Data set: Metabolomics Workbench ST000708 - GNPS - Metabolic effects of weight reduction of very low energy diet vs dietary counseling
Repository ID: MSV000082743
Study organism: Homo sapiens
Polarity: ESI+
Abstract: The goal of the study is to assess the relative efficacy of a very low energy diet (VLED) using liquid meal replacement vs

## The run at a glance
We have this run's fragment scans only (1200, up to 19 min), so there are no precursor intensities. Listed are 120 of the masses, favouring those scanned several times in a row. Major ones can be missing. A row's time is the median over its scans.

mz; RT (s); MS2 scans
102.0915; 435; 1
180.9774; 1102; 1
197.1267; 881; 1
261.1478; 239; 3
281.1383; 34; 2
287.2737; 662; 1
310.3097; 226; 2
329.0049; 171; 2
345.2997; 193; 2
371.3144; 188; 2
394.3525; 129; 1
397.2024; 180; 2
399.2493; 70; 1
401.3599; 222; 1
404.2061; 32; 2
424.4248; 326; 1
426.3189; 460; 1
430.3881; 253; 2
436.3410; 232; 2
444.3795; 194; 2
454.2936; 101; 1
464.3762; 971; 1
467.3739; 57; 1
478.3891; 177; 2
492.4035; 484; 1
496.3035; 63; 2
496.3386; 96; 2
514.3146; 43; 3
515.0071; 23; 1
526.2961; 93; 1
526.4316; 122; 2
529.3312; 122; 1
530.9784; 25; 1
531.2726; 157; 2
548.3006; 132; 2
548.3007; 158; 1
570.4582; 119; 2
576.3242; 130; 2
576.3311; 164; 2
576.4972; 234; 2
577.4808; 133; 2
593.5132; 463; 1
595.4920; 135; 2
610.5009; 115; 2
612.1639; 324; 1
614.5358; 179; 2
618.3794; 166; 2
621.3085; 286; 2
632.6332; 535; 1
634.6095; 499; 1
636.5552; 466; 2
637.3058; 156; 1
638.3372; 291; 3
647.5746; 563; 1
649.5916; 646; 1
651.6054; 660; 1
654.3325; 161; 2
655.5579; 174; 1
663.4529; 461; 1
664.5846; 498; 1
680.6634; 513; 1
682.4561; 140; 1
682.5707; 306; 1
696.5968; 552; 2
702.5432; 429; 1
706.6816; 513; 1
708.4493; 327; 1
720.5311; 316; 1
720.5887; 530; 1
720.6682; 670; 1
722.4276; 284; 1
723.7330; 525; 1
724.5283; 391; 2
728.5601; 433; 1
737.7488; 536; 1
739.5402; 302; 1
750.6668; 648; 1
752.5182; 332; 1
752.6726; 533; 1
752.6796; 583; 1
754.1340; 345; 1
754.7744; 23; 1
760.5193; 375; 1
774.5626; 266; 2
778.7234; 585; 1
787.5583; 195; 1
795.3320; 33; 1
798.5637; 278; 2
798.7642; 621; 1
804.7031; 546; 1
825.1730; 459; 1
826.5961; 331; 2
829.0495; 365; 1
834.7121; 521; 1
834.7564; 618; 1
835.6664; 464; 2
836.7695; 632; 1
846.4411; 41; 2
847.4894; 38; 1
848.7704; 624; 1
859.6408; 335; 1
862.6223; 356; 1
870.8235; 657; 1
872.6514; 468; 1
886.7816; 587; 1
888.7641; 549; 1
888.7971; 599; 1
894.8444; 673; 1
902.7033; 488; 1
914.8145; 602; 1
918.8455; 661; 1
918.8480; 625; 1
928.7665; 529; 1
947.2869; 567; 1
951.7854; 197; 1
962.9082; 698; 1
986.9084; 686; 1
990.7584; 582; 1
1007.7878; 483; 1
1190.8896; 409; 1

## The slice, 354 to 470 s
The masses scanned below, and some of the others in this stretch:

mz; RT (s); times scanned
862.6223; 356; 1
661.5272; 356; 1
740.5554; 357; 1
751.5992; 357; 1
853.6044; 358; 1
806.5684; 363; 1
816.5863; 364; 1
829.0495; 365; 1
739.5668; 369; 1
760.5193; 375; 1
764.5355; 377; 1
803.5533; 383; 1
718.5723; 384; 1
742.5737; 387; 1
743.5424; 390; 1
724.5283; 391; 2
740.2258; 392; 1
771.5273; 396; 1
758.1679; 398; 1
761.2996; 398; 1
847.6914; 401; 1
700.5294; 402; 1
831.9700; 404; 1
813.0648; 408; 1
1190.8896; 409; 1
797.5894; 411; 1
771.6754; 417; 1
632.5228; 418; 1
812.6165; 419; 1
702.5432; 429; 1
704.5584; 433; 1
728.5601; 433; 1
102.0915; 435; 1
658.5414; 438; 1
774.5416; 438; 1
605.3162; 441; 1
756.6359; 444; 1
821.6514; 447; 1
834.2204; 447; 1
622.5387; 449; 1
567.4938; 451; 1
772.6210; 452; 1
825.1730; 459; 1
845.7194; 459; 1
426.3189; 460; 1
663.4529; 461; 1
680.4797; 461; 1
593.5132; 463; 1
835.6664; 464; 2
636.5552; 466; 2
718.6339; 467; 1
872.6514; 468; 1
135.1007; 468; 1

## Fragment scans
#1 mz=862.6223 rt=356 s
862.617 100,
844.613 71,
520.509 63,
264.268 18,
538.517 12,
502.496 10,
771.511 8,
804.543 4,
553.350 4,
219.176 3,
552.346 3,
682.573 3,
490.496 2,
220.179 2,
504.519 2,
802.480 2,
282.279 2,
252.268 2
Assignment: Formula only (level 4): C46H87NO13, [M+H]+.
Annotated peaks: 264.268 C18H34N+ | 502.496 C34H64NO+ | 520.509 C34H66NO2+ | 538.517 C34H68NO3+ | 804.543 C42H78NO13+ (loss of C4H10) | 844.613 C46H86NO12+ (loss of H2O) | 862.617 C46H88NO13+ precursor

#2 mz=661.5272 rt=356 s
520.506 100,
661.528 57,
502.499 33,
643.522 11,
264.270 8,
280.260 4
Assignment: Probably PE-Cer 34:1;O2, C36H73N2O6P, as [M+H]+. Confidence 0.73.
Annotated peaks: 264.270 C18H34N+ | 502.499 C34H64NO+ | 520.506 C34H66NO2+ | 661.528 C36H74N2O6P+ precursor

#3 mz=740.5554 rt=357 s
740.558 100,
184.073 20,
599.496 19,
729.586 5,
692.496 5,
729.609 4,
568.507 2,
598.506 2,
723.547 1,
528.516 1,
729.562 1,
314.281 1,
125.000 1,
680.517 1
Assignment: Lipid: PC O-34:4 (C42H78NO7P, [M+H]+).
Annotated peaks: 184.073 C5H15NO4P+ | 528.516 C36H66NO+ | 568.507 C38H66NO2+ | 740.558 C42H79NO7P+ precursor

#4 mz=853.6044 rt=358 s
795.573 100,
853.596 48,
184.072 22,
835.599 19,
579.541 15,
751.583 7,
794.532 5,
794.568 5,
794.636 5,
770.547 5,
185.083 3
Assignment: Best ion formula, uncertain: C47H86N2O9P+.
Annotated peaks: 770.547 C46H77NO6P+ | 794.532 C44H77NO9P+ (loss of C3H9N) | 794.568 C45H81NO8P+ (loss of C2H5NO) | 795.573 C45H82NO8P+• | 835.599 C47H84N2O8P+ (loss of H2O)

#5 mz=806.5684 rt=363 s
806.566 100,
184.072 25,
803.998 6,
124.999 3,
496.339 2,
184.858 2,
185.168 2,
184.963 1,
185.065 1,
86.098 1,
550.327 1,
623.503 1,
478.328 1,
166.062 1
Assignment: [M+H]+ of PC 38:6, C46H80NO8P (rule-based lipid annotation).
Annotated peaks: 124.999 C2H6O4P+ | 496.339 C24H51NO7P+ | 550.327 C30H49NO6P+ | 806.566 C46H81NO8P+ precursor

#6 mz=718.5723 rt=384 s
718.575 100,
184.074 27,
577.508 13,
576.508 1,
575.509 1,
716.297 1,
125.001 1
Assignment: ether phosphatidylcholine; PC O-32:1; C40H80NO7P; [M+H]+.
Annotated peaks: 184.074 C5H15NO4P+ | 576.508 C33H71NO4P+ | 718.575 C40H81NO7P+ precursor

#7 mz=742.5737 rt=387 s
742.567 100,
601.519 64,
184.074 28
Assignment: Formula candidates: C42H81NO7P+ 0.69. If right, neutral C42H80NO7P, [M+H]+. Assuming C42H81NO7P+: fragment formulas: 601.519 C39H69O4+, 184.074 C5H15NO4P+. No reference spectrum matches.

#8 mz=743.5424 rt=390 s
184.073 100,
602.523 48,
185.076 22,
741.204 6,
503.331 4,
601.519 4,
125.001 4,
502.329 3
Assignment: Best ion formula, uncertain: C41H77NO8P+. Confidence 0.77. Class: Glycerophospholipids. The selected precursor is its M+1 isotope peak.

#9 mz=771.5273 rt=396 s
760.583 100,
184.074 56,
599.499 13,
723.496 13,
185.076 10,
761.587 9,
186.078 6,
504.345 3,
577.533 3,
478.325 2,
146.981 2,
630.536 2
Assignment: Best ion formula, uncertain: C41H76N2O9P+.

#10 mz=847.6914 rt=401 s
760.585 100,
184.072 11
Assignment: Probably PC 39:1, C47H92NO8P, as [M+NH4]+. This scan alone may not settle the call. Confidence 0.71.
Annotated peaks: 184.072 C5H15NO4P+ | 760.585 C42H83NO8P+ (loss of C5H13N)

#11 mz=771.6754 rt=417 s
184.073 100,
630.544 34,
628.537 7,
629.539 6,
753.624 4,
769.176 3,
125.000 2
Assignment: Probably SM 40:0;O2, C45H93N2O6P, as [M+H-H2O]+. Confidence 0.79.
Annotated peaks: 184.073 C5H15NO4P+ | 629.539 C36H74N2O4P+

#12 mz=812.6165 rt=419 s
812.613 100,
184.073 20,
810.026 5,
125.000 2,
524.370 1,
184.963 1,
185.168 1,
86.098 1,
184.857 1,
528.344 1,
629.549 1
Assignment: PC 38:3, C46H86NO8P, [M+H]+; phosphatidylcholine by its class-specific fragments.
Annotated peaks: 125.000 C2H6O4P+ | 184.073 C5H15NO4P+ | 524.370 C26H55NO7P+ | 812.613 C46H87NO8P+ precursor

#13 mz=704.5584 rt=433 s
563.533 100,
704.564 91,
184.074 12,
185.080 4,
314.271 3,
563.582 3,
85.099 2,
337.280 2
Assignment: Composition C39H79NO7P+; not identified further. Confidence 0.95. Class: Glycerophospholipids. This scan alone may not settle the call.
Annotated peaks: 184.074 C5H15NO4P+ | 704.564 C39H79NO7P+ precursor

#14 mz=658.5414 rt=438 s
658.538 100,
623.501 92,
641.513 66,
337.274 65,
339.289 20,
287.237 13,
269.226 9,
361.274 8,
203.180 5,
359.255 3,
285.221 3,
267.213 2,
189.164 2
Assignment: diacylglycerol; DG 38:6; C41H68O5; [M+NH4]+.
Annotated peaks: 203.180 C15H23+ | 269.226 C20H29+ | 287.237 C20H31O+ | 337.274 C21H37O3+ | 339.289 C21H39O3+ | 361.274 C23H37O3+ | 623.501 C41H67O4+ (loss of H2O + NH3) | 641.513 C41H69O5+ (loss of NH3) | 658.538 C41H72NO5+ precursor

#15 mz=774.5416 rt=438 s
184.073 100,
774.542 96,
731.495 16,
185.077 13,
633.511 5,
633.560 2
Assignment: Best ion formula, uncertain: C43H78NNaO7P+. Confidence 0.76. Class: Glycerophospholipids. This scan alone may not settle the call.
Annotated peaks: 731.495 C41H73NaO7P+ (loss of C2H5N) | 774.542 C43H78NNaO7P+ precursor

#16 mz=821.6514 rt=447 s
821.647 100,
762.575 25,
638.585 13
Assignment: Likely formula C46H91N2O6P ([M+Na]+, ion C46H91N2NaO6P+). Confidence 0.98. Class: Sphingolipids.
Annotated peaks: 762.575 C43H82NNaO6P+ (loss of C3H9N) | 821.647 C46H91N2NaO6P+ precursor

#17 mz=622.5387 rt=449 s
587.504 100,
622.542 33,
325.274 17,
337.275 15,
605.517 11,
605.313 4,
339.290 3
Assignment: Best ion formula, uncertain: C38H72NO5+.
Annotated peaks: 325.274 C20H37O3+ | 337.275 C21H37O3+ | 587.504 C38H67O4+ (loss of H2O + NH3) | 605.517 C38H69O5+ (loss of NH3) | 622.542 C38H72NO5+ precursor

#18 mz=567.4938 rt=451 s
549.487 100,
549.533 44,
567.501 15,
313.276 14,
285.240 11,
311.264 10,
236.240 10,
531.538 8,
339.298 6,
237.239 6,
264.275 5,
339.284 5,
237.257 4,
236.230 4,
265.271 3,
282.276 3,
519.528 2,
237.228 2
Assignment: Likely formula C35H66O5 ([M+H]+, ion C35H67O5+). Confidence 0.97. Class: Glycerolipids.
Annotated peaks: 237.257 C17H33+ | 313.276 C19H37O3+ | 549.487 C35H65O4+ (loss of H2O) | 567.501 C35H67O5+ precursor

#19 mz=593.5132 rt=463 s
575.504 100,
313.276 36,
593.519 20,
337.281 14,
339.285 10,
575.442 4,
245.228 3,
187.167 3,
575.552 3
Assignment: Likely formula C37H68O5 ([M+H]+, ion C37H69O5+). Confidence 1.00. Class: Glycerolipids.
Annotated peaks: 313.276 C19H37O3+ | 575.504 C37H67O4+ (loss of H2O) | 593.519 C37H69O5+ precursor

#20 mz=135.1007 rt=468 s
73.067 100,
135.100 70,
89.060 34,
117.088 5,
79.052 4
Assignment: Losses from the precursor: C2H6O to 89.060. Fragments with one fitting formula: 89.060 C4H9O2+. No confident formula. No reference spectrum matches.

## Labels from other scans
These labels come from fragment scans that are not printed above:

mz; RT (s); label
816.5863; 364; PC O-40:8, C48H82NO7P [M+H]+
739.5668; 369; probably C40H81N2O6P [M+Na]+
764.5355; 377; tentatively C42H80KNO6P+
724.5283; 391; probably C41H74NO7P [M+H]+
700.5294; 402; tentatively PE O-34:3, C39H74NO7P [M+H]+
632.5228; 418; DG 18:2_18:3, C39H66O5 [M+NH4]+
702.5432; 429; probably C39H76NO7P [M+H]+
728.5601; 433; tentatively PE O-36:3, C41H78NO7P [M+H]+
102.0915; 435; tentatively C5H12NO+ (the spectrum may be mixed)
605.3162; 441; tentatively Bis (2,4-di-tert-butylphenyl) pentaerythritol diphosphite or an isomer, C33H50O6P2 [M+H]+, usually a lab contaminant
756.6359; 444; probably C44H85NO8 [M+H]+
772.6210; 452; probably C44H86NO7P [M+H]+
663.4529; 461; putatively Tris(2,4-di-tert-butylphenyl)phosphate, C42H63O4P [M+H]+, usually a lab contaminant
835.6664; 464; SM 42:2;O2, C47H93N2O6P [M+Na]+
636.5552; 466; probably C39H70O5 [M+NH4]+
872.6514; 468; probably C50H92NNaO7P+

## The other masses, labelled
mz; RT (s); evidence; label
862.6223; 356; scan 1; probably C46H87NO13 [M+H]+
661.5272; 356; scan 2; likely PE-Cer 34:1;O2, C36H73N2O6P [M+H]+
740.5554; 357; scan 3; PC O-34:4, C42H78NO7P [M+H]+
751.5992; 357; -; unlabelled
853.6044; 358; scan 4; tentatively C47H86N2O9P+
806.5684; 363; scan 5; PC 38:6, C46H80NO8P [M+H]+
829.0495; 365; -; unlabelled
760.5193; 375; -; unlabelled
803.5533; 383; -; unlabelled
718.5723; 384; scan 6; PC O-32:1, C40H80NO7P [M+H]+
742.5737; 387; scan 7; unlabelled
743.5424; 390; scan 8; perhaps an isotope peak of C41H77NO8P+
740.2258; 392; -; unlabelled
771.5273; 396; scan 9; tentatively C41H76N2O9P+
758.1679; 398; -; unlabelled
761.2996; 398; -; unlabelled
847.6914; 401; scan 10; likely PC 39:1, C47H92NO8P [M+NH4]+
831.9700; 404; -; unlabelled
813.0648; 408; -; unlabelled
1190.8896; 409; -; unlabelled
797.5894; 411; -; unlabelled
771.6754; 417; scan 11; likely SM 40:0;O2, C45H93N2O6P [M+H-H2O]+
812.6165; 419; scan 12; PC 38:3, C46H86NO8P [M+H]+
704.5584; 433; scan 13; probably C39H79NO7P+
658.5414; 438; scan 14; DG 38:6, C41H68O5 [M+NH4]+
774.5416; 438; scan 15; tentatively C43H78NNaO7P+
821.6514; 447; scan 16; probably C46H91N2O6P [M+Na]+
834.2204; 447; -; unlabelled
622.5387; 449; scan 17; tentatively C38H72NO5+
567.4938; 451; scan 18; probably C35H66O5 [M+H]+
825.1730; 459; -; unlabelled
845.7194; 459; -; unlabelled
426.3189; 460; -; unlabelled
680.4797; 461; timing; probably [M+NH4]+ of the molecule that gives 663.4529 (putatively Tris(2,4-di-tert-butylphenyl)phosphate), usually a lab contaminant
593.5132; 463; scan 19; probably C37H68O5 [M+H]+
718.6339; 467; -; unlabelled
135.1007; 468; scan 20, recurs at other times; unlabelled (perhaps background, or a peak's tail)

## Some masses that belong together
- At 461 s, 2 masses probably come from one molecule, putatively Tris(2,4-di-tert-butylphenyl)phosphate (C42H63O4P), usually a lab contaminant: 663.4529 [M+H]+ and 680.4797 [M+NH4]+.